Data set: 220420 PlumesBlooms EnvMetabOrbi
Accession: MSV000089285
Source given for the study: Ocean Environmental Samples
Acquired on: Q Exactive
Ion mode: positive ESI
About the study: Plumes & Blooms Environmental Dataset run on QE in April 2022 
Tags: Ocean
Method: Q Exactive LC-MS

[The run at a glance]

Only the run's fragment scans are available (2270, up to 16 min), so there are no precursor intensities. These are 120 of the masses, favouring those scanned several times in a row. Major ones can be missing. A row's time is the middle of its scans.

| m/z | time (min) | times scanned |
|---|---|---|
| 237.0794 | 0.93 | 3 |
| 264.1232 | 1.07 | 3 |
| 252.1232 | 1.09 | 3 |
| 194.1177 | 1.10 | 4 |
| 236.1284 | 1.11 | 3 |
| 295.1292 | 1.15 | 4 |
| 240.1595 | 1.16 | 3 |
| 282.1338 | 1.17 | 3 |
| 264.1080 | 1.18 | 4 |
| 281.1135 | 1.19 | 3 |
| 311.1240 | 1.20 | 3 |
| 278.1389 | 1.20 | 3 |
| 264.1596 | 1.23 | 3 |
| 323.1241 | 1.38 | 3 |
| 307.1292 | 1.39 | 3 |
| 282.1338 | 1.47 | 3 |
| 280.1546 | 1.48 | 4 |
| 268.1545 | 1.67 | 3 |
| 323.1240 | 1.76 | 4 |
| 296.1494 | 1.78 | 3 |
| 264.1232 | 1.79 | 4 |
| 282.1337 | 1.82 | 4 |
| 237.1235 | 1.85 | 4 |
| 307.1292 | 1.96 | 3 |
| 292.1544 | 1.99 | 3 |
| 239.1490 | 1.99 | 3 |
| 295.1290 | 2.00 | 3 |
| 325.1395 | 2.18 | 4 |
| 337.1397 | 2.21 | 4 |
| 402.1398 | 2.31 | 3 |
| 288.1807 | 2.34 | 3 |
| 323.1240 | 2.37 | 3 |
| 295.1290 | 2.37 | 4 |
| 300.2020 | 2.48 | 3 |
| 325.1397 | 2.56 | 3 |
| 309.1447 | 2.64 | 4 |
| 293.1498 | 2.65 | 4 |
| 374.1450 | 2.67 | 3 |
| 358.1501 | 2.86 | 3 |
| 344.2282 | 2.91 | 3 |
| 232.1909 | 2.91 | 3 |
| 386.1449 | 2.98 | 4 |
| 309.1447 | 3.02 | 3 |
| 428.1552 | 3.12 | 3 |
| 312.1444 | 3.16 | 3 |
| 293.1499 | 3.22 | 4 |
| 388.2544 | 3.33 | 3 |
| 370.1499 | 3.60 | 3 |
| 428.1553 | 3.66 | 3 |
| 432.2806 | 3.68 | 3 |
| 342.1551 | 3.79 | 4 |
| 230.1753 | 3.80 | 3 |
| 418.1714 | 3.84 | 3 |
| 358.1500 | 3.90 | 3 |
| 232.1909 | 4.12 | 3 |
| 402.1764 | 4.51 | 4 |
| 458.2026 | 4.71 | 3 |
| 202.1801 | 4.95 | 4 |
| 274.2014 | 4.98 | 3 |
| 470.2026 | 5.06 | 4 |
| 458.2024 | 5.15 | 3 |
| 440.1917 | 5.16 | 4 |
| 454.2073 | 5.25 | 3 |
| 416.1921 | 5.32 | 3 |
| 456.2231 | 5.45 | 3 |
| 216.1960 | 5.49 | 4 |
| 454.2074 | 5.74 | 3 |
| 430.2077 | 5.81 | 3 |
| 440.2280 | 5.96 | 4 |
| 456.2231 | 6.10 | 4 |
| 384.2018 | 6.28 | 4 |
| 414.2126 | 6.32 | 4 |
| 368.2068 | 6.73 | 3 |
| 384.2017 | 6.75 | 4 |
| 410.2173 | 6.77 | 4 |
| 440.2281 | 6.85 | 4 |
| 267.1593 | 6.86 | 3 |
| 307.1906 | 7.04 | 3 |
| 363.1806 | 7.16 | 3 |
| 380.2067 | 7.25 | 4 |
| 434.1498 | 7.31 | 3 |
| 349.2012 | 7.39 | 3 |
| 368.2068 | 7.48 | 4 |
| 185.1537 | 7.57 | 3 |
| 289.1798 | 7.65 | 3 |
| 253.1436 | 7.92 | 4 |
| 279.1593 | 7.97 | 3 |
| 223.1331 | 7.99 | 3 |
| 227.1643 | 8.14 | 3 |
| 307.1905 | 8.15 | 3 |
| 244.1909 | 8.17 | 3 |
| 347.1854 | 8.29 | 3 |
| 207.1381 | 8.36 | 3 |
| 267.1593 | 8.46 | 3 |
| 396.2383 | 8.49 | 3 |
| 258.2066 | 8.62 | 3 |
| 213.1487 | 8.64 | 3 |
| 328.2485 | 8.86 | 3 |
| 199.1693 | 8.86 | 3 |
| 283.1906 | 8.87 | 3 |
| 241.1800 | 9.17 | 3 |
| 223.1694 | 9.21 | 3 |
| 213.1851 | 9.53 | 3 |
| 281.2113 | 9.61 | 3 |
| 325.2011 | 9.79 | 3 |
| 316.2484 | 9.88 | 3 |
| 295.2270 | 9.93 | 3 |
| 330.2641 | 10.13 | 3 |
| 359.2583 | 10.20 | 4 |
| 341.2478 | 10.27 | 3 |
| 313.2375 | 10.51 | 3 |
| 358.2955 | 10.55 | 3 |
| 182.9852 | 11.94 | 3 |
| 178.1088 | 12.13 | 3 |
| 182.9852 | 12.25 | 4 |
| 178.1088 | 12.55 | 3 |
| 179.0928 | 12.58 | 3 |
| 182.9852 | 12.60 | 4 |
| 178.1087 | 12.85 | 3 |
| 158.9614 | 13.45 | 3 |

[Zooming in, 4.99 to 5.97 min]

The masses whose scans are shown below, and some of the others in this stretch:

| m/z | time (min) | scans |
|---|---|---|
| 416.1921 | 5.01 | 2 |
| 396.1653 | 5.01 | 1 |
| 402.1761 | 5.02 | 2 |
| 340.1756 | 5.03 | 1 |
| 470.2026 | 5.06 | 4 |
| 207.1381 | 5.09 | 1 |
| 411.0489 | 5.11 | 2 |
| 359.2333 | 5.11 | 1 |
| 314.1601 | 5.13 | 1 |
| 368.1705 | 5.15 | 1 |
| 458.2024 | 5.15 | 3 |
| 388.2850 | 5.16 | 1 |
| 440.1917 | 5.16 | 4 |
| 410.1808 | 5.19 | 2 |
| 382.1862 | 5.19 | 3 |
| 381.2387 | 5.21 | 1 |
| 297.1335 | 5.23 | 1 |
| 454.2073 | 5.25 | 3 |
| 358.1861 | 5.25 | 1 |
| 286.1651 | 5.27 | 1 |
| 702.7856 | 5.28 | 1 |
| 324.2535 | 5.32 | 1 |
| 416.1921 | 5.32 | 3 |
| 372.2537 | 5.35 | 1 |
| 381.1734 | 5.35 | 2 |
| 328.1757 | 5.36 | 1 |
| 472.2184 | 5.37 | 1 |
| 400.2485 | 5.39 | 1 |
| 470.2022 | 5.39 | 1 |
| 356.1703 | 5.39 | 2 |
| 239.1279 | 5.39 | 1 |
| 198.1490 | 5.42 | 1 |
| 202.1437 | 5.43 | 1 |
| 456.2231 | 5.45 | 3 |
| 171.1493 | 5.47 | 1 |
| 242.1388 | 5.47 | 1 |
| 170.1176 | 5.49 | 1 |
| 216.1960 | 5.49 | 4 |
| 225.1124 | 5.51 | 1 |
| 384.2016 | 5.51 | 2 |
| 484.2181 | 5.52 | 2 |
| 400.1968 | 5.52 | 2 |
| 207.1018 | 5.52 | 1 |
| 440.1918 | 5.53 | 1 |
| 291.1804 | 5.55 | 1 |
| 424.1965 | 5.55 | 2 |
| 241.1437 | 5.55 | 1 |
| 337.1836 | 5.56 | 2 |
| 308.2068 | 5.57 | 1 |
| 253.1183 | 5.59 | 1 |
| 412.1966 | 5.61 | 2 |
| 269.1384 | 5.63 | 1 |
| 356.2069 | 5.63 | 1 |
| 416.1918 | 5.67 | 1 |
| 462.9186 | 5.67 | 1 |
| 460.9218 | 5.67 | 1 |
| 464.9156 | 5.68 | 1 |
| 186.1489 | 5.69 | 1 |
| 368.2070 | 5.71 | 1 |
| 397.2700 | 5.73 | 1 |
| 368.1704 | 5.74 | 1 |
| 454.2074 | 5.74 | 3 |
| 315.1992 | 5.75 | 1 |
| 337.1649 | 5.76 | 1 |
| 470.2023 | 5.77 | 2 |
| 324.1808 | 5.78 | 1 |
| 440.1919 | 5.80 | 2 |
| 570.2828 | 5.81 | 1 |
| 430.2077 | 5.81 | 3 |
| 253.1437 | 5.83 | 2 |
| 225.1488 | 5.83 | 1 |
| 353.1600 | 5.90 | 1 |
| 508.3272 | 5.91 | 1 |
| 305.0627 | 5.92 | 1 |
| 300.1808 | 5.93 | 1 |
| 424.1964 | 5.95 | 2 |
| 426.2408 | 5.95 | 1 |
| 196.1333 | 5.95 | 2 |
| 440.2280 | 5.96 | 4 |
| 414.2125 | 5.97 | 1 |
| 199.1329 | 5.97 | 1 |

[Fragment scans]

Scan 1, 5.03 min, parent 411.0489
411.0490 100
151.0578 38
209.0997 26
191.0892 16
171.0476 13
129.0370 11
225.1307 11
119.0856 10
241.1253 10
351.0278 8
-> Mass differences fit C2H4O2 to 351.0278. Small ions: 119.0856 C9H11+. Tentative formulas, best first: C16H20BrN4O2S+, score 0.34. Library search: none.

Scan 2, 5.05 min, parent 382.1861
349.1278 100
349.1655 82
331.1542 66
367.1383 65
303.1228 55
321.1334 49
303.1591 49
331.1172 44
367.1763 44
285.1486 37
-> Tentative composition C19H28NO7+. Estimated probability 0.85.
Fragment ions: 321.1334 = C17H21O6+ loss of C2H7NO; 303.1591 = C18H23O4+ loss of CH5NO3; 303.1228 = C17H19O5+; 285.1486 = C18H21O3+

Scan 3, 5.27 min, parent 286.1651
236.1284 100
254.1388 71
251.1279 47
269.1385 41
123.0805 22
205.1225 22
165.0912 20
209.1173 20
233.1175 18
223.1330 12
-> The ion is C14H24NO5+. Estimated probability 1.00.
Fragment ions: 269.1385 = C14H21O5+ loss of NH3; 254.1388 = C13H20NO4+ loss of CH4O; 251.1279 = C14H19O4+ loss of H2O + NH3; 236.1284 = C13H18NO3+; 233.1175 = C14H17O3+ loss of 2 H2O + NH3; 223.1330 = C13H19O3+ loss of CH5NO2; 209.1173 = C12H17O3+ loss of C2H7NO2; 205.1225 = C13H17O2+; 165.0912 = C10H13O2+; 123.0805 = C8H11O+

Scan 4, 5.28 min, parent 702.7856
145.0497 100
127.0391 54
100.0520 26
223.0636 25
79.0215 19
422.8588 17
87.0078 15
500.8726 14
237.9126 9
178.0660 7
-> Small ions: 145.0497 C6H9O4+, 127.0391 C6H7O3+, 87.0078 C3H3O3+. Formula: undetermined. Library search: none.

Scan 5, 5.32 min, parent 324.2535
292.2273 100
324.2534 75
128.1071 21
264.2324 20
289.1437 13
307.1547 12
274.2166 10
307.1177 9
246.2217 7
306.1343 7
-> The ion is C19H34NO3+. Estimated probability 0.99.
Fragment ions: 324.2534 = C19H34NO3+ precursor; 292.2273 = C18H30NO2+ loss of CH4O; 274.2166 = C18H28NO+; 264.2324 = C17H30NO+ loss of C2H4O2; 246.2217 = C17H28N+ loss of C2H6O3; 128.1071 = C7H14NO+

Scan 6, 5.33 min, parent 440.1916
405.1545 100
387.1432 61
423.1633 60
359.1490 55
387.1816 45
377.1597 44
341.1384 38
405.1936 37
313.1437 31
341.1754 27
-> C21H30NO9+; most likely C21H26O9 as [M+NH4]+. No structure assigned. Estimated probability 0.98.
Fragment ions: 405.1545 = C21H25O8+ loss of H2O + NH3; 387.1432 = C21H23O7+ loss of 2 H2O + NH3; 377.1597 = C20H25O7+ loss of CH5NO2; 359.1490 = C20H23O6+; 341.1384 = C20H21O5+; 313.1437 = C19H21O4+

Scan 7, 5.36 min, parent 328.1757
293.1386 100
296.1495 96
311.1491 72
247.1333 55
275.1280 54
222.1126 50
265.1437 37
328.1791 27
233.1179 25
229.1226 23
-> The ion is C16H26NO6+. Estimated probability 1.00.
Fragment ions: 328.1791 = C16H26NO6+ precursor; 311.1491 = C16H23O6+ loss of NH3; 296.1495 = C15H22NO5+ loss of CH4O; 293.1386 = C16H21O5+ loss of H2O + NH3; 275.1280 = C16H19O4+ loss of 2 H2O + NH3; 265.1437 = C15H21O4+ loss of CH5NO2; 247.1333 = C15H19O3+; 233.1179 = C14H17O3+; 229.1226 = C15H17O2+; 222.1126 = C12H16NO3+

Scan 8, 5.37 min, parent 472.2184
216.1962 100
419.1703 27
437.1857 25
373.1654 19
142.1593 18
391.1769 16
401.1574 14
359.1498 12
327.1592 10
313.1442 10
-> The ion is C22H34NO10+. Estimated probability 0.99.
Fragment ions: 419.1703 = C22H27O8+ loss of 2 H2O + NH3; 373.1654 = C21H25O6+; 359.1498 = C20H23O6+; 327.1592 = C20H23O4+; 313.1442 = C19H21O4+; 216.1962 = C12H26NO2+

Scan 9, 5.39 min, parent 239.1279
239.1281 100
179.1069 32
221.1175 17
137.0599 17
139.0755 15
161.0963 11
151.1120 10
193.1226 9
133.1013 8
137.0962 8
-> C13H19O4+; most likely C13H18O4 as [M+H]+. No structure assigned. Estimated probability 0.93.
Fragment ions: 239.1281 = C13H19O4+ precursor; 221.1175 = C13H17O3+ loss of H2O; 193.1226 = C12H17O2+ loss of CH2O2; 179.1069 = C11H15O2+ loss of C2H4O2; 161.0963 = C11H13O+ loss of C2H6O3; 151.1120 = C10H15O+ loss of C3H4O3; 139.0755 = C8H11O2+; 137.0962 = C9H13O+; 137.0599 = C8H9O2+

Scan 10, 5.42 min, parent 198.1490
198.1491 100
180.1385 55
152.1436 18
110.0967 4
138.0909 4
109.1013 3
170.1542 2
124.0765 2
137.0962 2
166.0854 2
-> The ion is C11H20NO2+. Estimated probability 1.00.
Fragment ions: 198.1491 = C11H20NO2+ precursor; 180.1385 = C11H18NO+ loss of H2O; 170.1542 = C10H20NO+ loss of CO; 152.1436 = C10H18N+ loss of CH2O2; 138.0909 = C8H12NO+ loss of C3H8O; 124.0765 = C7H10NO+ loss of C4H10O; 110.0967 = C7H12N+ loss of C4H8O2; 109.1013 = C8H13+ loss of C3H7NO2

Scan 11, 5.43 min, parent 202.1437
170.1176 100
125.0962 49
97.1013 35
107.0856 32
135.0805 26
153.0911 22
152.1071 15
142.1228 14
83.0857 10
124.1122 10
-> The ion is C10H20NO3+. Estimated probability 1.00. Class: Fatty Acyls.
Fragment ions: 170.1176 = C9H16NO2+ loss of CH4O; 153.0911 = C9H13O2+; 152.1071 = C9H14NO+; 142.1228 = C8H16NO+ loss of C2H4O2; 135.0805 = C9H11O+; 125.0962 = C8H13O+ loss of C2H7NO2; 124.1122 = C8H14N+ loss of C2H6O3; 107.0856 = C8H11+; 97.1013 = C7H13+; 83.0857 = C6H11+

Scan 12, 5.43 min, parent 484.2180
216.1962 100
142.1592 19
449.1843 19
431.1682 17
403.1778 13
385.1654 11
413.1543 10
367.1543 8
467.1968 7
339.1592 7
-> The ion is C23H34NO10+. Estimated probability 0.99.
Fragment ions: 385.1654 = C22H25O6+; 367.1543 = C22H23O5+; 339.1592 = C21H23O4+; 216.1962 = C12H26NO2+

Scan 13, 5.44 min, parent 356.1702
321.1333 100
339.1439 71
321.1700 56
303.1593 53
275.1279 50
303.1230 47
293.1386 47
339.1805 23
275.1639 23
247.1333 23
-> C17H26NO7+; most likely C17H22O7 as [M+NH4]+. No structure assigned. Estimated probability 0.98.
Fragment ions: 339.1439 = C17H23O7+ loss of NH3; 321.1333 = C17H21O6+ loss of H2O + NH3; 303.1230 = C17H19O5+ loss of 2 H2O + NH3; 293.1386 = C16H21O5+ loss of CH5NO2; 275.1279 = C16H19O4+; 247.1333 = C15H19O3+

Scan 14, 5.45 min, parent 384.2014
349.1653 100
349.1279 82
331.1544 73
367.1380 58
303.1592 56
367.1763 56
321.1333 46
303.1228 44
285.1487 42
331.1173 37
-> C19H30NO7+; most likely C19H26O7 as [M+NH4]+. No structure assigned. Estimated probability 0.98.
Fragment ions: 367.1763 = C19H27O7+ loss of NH3; 349.1653 = C19H25O6+ loss of H2O + NH3; 331.1544 = C19H23O5+ loss of 2 H2O + NH3; 321.1333 = C17H21O6+; 303.1592 = C18H23O4+; 303.1228 = C17H19O5+; 285.1487 = C18H21O3+

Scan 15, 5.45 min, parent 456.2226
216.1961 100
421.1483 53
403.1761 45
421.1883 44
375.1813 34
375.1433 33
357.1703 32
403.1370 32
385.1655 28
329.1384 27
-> The ion is C22H34NO9+. Estimated probability 0.98.
Fragment ions: 403.1761 = C22H27O7+ loss of 2 H2O + NH3; 385.1655 = C22H25O6+; 375.1813 = C21H27O6+; 375.1433 = C20H23O7+; 357.1703 = C21H25O5+; 329.1384 = C19H21O5+; 216.1961 = C12H26NO2+

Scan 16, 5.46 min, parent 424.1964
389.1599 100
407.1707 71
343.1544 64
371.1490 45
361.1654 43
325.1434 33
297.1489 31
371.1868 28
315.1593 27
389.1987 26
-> C21H30NO8+; most likely C21H26O8 as [M+NH4]+. No structure assigned. Estimated probability 0.92.
Fragment ions: 407.1707 = C21H27O8+ loss of NH3; 389.1599 = C21H25O7+ loss of H2O + NH3; 371.1490 = C21H23O6+ loss of 2 H2O + NH3; 361.1654 = C20H25O6+ loss of CH5NO2; 343.1544 = C20H23O5+; 325.1434 = C20H21O4+; 315.1593 = C19H23O4+; 297.1489 = C19H21O3+

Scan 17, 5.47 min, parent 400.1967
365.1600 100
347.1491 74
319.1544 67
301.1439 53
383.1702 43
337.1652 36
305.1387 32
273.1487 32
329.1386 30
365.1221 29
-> C19H30NO8+; most likely C19H26O8 as [M+NH4]+. No structure assigned. Estimated probability 0.93.
Fragment ions: 383.1702 = C19H27O8+ loss of NH3; 365.1600 = C19H25O7+ loss of H2O + NH3; 347.1491 = C19H23O6+ loss of 2 H2O + NH3; 337.1652 = C18H25O6+ loss of CH5NO2; 329.1386 = C19H21O5+; 319.1544 = C18H23O5+; 305.1387 = C17H21O5+; 301.1439 = C18H21O4+; 273.1487 = C17H21O3+

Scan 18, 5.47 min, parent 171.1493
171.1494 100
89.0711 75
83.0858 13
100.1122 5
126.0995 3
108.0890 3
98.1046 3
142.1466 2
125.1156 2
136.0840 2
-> C9H19N2O+; most likely C9H18N2O as [M+H]+. No structure assigned. Estimated probability 0.90.
Structure candidates for C9H18N2O [M+H]+, most likely first: 2-amino-N-cyclohexylpropanamide, CC(N)C(=O)NC1CCCCC1 8%; 2-(methylamino)-N-(1-methylcyclopentyl)acetamide, CNCC(=O)NC1(C)CCCC1 4%; 1-Cyclohexyl-3-ethylurea, CCNC(=O)NC1CCCCC1 4%; something else 84%
Fragment ions: 171.1494 = C9H19N2O+ precursor; 100.1122 = C6H14N+ loss of C3H5NO; 89.0711 = C3H9N2O+ loss of C6H10; 83.0858 = C6H11+ loss of C3H8N2O

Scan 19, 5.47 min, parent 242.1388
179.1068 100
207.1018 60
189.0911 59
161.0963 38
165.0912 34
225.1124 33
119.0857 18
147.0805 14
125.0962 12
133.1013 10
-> The ion is C12H20NO4+. Estimated probability 1.00.
Fragment ions: 225.1124 = C12H17O4+ loss of NH3; 207.1018 = C12H15O3+ loss of H2O + NH3; 189.0911 = C12H13O2+ loss of 2 H2O + NH3; 179.1068 = C11H15O2+ loss of CH5NO2; 165.0912 = C10H13O2+ loss of C2H7NO2; 161.0963 = C11H13O+; 147.0805 = C10H11O+; 125.0962 = C8H13O+; 119.0857 = C9H11+

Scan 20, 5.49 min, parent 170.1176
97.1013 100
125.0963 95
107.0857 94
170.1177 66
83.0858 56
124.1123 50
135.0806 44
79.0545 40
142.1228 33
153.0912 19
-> The ion is C9H16NO2+. May be an in-source fragment. Estimated probability 1.00.
Fragment ions: 170.1177 = C9H16NO2+ precursor; 153.0912 = C9H13O2+ loss of NH3; 142.1228 = C8H16NO+ loss of CO; 135.0806 = C9H11O+ loss of H2O + NH3; 125.0963 = C8H13O+ loss of CH3NO; 124.1123 = C8H14N+ loss of CH2O2; 107.0857 = C8H11+ loss of CH5NO2; 97.1013 = C7H13+ loss of C2H3NO2; 83.0858 = C6H11+ loss of C3H5NO2; 79.0545 = C6H7+ loss of C3H9NO2

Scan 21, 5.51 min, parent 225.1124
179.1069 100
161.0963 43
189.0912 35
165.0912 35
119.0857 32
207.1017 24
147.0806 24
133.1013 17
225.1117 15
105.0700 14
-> The ion is C12H17O4+. Estimated probability 1.00.
Fragment ions: 225.1117 = C12H17O4+ precursor; 207.1017 = C12H15O3+ loss of H2O; 189.0912 = C12H13O2+ loss of 2 H2O; 179.1069 = C11H15O2+ loss of CH2O2; 165.0912 = C10H13O2+ loss of C2H4O2; 161.0963 = C11H13O+ loss of CH2O2 + H2O; 147.0806 = C10H11O+ loss of C2H6O3; 119.0857 = C9H11+; 105.0700 = C8H9+

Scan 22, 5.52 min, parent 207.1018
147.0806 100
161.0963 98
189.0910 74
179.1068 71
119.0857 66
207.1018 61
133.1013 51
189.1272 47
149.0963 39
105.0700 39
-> The ion is C12H15O3+. Estimated probability 1.00.
Fragment ions: 207.1018 = C12H15O3+ precursor; 189.0910 = C12H13O2+ loss of H2O; 179.1068 = C11H15O2+ loss of CO; 161.0963 = C11H13O+ loss of CH2O2; 149.0963 = C10H13O+ loss of C2H2O2; 147.0806 = C10H11O+ loss of C2H4O2; 119.0857 = C9H11+ loss of C3H4O3; 105.0700 = C8H9+

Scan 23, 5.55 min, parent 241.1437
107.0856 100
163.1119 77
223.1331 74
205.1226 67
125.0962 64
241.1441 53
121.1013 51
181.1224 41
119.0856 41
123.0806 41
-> The ion is C13H21O4+. Estimated probability 1.00.
Fragment ions: 241.1441 = C13H21O4+ precursor; 223.1331 = C13H19O3+ loss of H2O; 205.1226 = C13H17O2+ loss of 2 H2O; 181.1224 = C11H17O2+ loss of C2H4O2; 163.1119 = C11H15O+ loss of C2H6O3; 125.0962 = C8H13O+; 123.0806 = C8H11O+; 119.0856 = C9H11+; 107.0856 = C8H11+

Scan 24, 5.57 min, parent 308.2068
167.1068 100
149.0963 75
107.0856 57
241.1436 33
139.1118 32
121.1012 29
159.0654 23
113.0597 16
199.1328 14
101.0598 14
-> C14H30NO6+; most likely C14H26O6 as [M+NH4]+. No structure assigned. Estimated probability 0.97.
Fragment ions: 241.1436 = C13H21O4+; 199.1328 = C11H19O3+; 167.1068 = C10H15O2+; 159.0654 = C7H11O4+; 149.0963 = C10H13O+; 139.1118 = C9H15O+; 113.0597 = C6H9O2+; 107.0856 = C8H11+; 101.0598 = C5H9O2+

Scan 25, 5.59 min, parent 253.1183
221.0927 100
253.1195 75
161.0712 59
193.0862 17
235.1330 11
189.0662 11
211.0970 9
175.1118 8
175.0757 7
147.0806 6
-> C12H17N2O4+; most likely C12H16N2O4 as [M+H]+. No structure assigned. Estimated probability 0.96.
Fragment ions: 253.1195 = C12H17N2O4+ precursor; 221.0927 = C11H13N2O3+ loss of CH4O; 211.0970 = C11H15O4+ loss of CH2N2; 193.0862 = C11H13O3+ loss of CH4N2O; 189.0662 = C10H9N2O2+; 175.0757 = C11H11O2+ loss of CH6N2O2; 161.0712 = C9H9N2O+ loss of C3H8O3; 147.0806 = C10H11O+

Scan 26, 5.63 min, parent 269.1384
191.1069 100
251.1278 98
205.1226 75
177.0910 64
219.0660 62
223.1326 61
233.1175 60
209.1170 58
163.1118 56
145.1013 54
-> The ion is C14H21O5+. Estimated probability 0.99.
Fragment ions: 251.1278 = C14H19O4+ loss of H2O; 233.1175 = C14H17O3+ loss of 2 H2O; 223.1326 = C13H19O3+ loss of CH2O2; 209.1170 = C12H17O3+ loss of C2H4O2; 205.1226 = C13H17O2+ loss of CH2O2 + H2O; 191.1069 = C12H15O2+ loss of C2H6O3; 177.0910 = C11H13O2+ loss of C3H8O3; 163.1118 = C11H15O+

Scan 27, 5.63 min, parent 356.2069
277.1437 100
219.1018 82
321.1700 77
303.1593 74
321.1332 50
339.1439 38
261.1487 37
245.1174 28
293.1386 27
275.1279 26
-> C18H30NO6+; most likely C18H26O6 as [M+NH4]+. No structure assigned. Estimated probability 0.96.
Fragment ions: 321.1700 = C18H25O5+ loss of H2O + NH3; 303.1593 = C18H23O4+ loss of 2 H2O + NH3; 293.1386 = C16H21O5+; 277.1437 = C16H21O4+; 275.1279 = C16H19O4+; 261.1487 = C16H21O3+; 245.1174 = C15H17O3+

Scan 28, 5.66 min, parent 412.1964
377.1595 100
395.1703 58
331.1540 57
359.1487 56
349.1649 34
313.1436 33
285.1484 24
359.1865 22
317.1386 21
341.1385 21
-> C20H30NO8+; most likely C20H26O8 as [M+NH4]+. No structure assigned. Estimated probability 0.99.
Fragment ions: 395.1703 = C20H27O8+ loss of NH3; 377.1595 = C20H25O7+ loss of H2O + NH3; 359.1487 = C20H23O6+ loss of 2 H2O + NH3; 349.1649 = C19H25O6+ loss of CH5NO2; 341.1385 = C20H21O5+; 331.1540 = C19H23O5+; 317.1386 = C18H21O5+; 313.1436 = C19H21O4+; 285.1484 = C18H21O3+

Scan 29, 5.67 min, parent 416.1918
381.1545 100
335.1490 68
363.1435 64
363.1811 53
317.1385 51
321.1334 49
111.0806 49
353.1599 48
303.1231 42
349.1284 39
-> C19H30NO9+; most likely C19H26O9 as [M+NH4]+. No structure assigned. Estimated probability 0.95.
Fragment ions: 381.1545 = C19H25O8+ loss of H2O + NH3; 363.1435 = C19H23O7+ loss of 2 H2O + NH3; 353.1599 = C18H25O7+ loss of CH5NO2; 349.1284 = C18H21O7+; 335.1490 = C18H23O6+; 321.1334 = C17H21O6+; 317.1385 = C18H21O5+; 303.1231 = C17H19O5+; 111.0806 = C7H11O+

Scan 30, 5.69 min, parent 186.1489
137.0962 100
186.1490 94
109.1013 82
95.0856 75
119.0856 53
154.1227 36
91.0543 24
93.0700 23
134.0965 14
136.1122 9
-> The ion is C10H20NO2+. Estimated probability 1.00.
Fragment ions: 186.1490 = C10H20NO2+ precursor; 154.1227 = C9H16NO+ loss of CH4O; 137.0962 = C9H13O+; 136.1122 = C9H14N+; 134.0965 = C9H12N+; 119.0856 = C9H11+; 109.1013 = C8H13+ loss of C2H7NO2; 95.0856 = C7H11+ loss of C3H9NO2; 93.0700 = C7H9+; 91.0543 = C7H7+

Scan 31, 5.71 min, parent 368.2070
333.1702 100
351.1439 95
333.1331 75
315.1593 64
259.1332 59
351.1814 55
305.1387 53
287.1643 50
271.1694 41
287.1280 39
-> C19H30NO6+; most likely C19H26O6 as [M+NH4]+. No structure assigned. Estimated probability 1.00.
Fragment ions: 351.1814 = C19H27O6+ loss of NH3; 333.1702 = C19H25O5+ loss of H2O + NH3; 315.1593 = C19H23O4+ loss of 2 H2O + NH3; 305.1387 = C17H21O5+; 287.1643 = C18H23O3+; 287.1280 = C17H19O4+; 271.1694 = C18H23O2+; 259.1332 = C16H19O3+

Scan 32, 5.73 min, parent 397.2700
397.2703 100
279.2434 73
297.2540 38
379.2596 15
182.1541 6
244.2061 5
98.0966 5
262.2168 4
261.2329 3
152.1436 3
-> C21H37N2O5+; most likely C21H36N2O5 as [M+H]+. No structure assigned. Estimated probability 0.86.
Fragment ions: 397.2703 = C21H37N2O5+ precursor; 379.2596 = C21H35N2O4+ loss of H2O; 297.2540 = C17H33N2O2+; 279.2434 = C17H31N2O+; 262.2168 = C17H28NO+; 244.2061 = C17H26N+; 182.1541 = C11H20NO+; 98.0966 = C6H12N+

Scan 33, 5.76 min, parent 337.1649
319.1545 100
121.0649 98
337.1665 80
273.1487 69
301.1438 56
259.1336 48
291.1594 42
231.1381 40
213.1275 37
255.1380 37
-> The ion is C18H25O6+. Estimated probability 1.00.
Fragment ions: 337.1665 = C18H25O6+ precursor; 319.1545 = C18H23O5+ loss of H2O; 301.1438 = C18H21O4+ loss of 2 H2O; 291.1594 = C17H23O4+ loss of CH2O2; 273.1487 = C17H21O3+ loss of CH2O2 + H2O; 259.1336 = C16H19O3+ loss of C2H6O3; 255.1380 = C17H19O2+; 231.1381 = C15H19O2+; 213.1275 = C15H17O+; 121.0649 = C8H9O+

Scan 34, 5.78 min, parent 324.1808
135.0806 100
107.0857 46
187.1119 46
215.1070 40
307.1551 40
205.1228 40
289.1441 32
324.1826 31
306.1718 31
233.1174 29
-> The ion is C17H26NO5+. Estimated probability 1.00.
Fragment ions: 324.1826 = C17H26NO5+ precursor; 307.1551 = C17H23O5+ loss of NH3; 289.1441 = C17H21O4+ loss of H2O + NH3; 233.1174 = C14H17O3+ loss of C3H9NO2; 215.1070 = C14H15O2+; 205.1228 = C13H17O2+; 187.1119 = C13H15O+; 135.0806 = C9H11O+; 107.0857 = C8H11+

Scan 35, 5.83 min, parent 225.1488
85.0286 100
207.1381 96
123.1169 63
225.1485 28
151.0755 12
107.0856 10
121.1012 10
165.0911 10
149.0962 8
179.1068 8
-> C13H21O3+; most likely C13H20O3 as [M+H]+. No structure assigned. Estimated probability 0.95.
Fragment ions: 225.1485 = C13H21O3+ precursor; 207.1381 = C13H19O2+ loss of H2O; 179.1068 = C11H15O2+ loss of C2H6O; 165.0911 = C10H13O2+ loss of C3H8O; 151.0755 = C9H11O2+ loss of C4H10O; 149.0962 = C10H13O+ loss of C3H8O2; 123.1169 = C9H15+; 107.0856 = C8H11+; 85.0286 = C4H5O2+

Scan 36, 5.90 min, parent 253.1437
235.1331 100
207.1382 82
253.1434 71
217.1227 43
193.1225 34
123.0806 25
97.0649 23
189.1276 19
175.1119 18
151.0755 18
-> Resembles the [M+H-H2O]+ spectrum of artemisinin (CC1CCC2C(C)C(=O)OC3OC4(C)CCC1C32OO4, m/z 265.1434); the precursor differs by -C. 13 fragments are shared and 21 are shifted. That gives C14H21O4+. The formula is firmer than the structure.
Fragment ions: 253.1434 = C14H21O4+ precursor; 235.1331 = C14H19O3+ loss of H2O; 217.1227 = C14H17O2+ loss of 2 H2O; 207.1382 = C13H19O2+ loss of CH2O2; 193.1225 = C12H17O2+ loss of C2H4O2; 189.1276 = C13H17O+ loss of CH2O2 + H2O; 175.1119 = C12H15O+ loss of C2H6O3; 151.0755 = C9H11O2+; 123.0806 = C8H11O+; 97.0649 = C6H9O+

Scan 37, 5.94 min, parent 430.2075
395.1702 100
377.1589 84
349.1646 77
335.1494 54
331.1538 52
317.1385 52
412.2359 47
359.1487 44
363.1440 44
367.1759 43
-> C20H32NO9+; most likely C20H28O9 as [M+NH4]+. No structure assigned. Estimated probability 0.96.
Fragment ions: 395.1702 = C20H27O8+ loss of H2O + NH3; 377.1589 = C20H25O7+ loss of 2 H2O + NH3; 367.1759 = C19H27O7+ loss of CH5NO2; 363.1440 = C19H23O7+; 359.1487 = C20H23O6+; 349.1646 = C19H25O6+; 335.1494 = C18H23O6+; 331.1538 = C19H23O5+; 317.1385 = C18H21O5+

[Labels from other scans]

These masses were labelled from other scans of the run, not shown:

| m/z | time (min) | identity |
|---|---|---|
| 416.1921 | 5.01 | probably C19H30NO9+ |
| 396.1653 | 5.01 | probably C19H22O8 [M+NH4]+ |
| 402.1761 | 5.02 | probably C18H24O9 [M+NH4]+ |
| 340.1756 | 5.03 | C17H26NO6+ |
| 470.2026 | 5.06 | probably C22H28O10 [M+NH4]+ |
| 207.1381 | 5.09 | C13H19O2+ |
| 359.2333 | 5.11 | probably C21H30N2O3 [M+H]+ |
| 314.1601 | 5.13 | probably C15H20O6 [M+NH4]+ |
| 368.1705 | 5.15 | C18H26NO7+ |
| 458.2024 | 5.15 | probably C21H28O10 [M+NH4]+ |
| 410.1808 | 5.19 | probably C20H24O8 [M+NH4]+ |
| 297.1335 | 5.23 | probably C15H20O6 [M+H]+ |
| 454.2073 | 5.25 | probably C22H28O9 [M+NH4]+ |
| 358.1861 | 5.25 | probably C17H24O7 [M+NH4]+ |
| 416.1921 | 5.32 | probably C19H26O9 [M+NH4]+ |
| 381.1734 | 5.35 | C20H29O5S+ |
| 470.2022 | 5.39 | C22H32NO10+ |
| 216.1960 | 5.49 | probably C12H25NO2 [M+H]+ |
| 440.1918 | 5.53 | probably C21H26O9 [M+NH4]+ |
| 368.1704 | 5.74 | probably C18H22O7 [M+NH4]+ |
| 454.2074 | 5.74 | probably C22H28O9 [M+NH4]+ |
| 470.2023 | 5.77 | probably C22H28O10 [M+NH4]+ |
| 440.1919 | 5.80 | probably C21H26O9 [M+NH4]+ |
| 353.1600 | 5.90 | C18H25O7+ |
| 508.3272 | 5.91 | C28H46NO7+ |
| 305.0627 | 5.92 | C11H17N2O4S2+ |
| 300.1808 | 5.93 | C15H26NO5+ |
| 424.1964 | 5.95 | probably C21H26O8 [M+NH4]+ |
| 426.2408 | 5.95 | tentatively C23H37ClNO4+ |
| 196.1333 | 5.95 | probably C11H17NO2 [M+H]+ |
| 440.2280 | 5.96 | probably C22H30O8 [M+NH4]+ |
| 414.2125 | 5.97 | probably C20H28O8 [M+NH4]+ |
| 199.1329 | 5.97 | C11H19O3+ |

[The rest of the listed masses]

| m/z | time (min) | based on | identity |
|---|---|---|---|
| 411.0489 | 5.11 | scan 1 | no label |
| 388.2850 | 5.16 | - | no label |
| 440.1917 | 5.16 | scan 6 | probably C21H26O9 [M+NH4]+ |
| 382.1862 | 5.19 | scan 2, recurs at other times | tentatively C19H28NO7+ (perhaps background, or a peak's tail) |
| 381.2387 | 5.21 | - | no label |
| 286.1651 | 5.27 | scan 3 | C14H24NO5+ |
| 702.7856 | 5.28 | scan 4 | no label |
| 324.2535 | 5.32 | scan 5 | C19H34NO3+ |
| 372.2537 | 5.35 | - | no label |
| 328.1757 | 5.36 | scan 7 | C16H26NO6+ |
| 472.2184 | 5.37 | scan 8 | C22H34NO10+ |
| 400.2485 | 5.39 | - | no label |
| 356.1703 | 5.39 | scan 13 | probably C17H22O7 [M+NH4]+ |
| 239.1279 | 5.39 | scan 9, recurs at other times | probably C13H18O4 [M+H]+ (perhaps background, or a peak's tail) |
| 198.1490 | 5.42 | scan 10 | C11H20NO2+ |
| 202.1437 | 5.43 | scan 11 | C10H20NO3+ |
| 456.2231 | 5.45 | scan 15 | C22H34NO9+ |
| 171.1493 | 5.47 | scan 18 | probably C9H18N2O [M+H]+ |
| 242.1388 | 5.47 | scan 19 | C12H20NO4+ |
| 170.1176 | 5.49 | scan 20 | C9H16NO2+ |
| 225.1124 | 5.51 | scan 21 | C12H17O4+ |
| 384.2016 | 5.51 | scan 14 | probably C19H26O7 [M+NH4]+ |
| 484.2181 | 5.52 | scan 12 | C23H34NO10+ |
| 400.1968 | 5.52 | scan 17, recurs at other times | probably C19H26O8 [M+NH4]+ (perhaps background, or a peak's tail) |
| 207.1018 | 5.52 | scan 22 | C12H15O3+ |
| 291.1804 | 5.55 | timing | probably [M+H]+ of the molecule that gives 308.2068 (C14H26O6) |
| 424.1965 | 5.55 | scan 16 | probably C21H26O8 [M+NH4]+ |
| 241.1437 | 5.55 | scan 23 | C13H21O4+ |
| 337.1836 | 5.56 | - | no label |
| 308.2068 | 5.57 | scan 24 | probably C14H26O6 [M+NH4]+ |
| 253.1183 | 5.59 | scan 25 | probably C12H16N2O4 [M+H]+ |
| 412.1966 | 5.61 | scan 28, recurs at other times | probably C20H26O8 [M+NH4]+ (perhaps background, or a peak's tail) |
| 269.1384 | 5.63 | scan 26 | C14H21O5+ |
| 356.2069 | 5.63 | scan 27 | probably C18H26O6 [M+NH4]+ |
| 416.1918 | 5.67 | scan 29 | probably C19H26O9 [M+NH4]+ |
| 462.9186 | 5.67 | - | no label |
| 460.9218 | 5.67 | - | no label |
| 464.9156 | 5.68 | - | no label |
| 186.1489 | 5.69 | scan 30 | C10H20NO2+ |
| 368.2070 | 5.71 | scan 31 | probably C19H26O6 [M+NH4]+ |
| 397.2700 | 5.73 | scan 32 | probably C21H36N2O5 [M+H]+ |
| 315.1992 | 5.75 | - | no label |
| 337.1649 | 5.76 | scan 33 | C18H25O6+ |
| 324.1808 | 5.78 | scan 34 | C17H26NO5+ |
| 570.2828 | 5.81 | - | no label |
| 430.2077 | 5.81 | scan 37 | probably C20H28O9 [M+NH4]+ |
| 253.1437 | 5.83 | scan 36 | C14H21O4+ |
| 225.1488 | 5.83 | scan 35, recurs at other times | probably C13H20O3 [M+H]+ (perhaps background, or a peak's tail) |

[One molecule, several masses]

- At 5.57 min, 2 masses probably come from one molecule, C14H26O6: 308.2068 [M+NH4]+ and 291.1804 [M+H]+.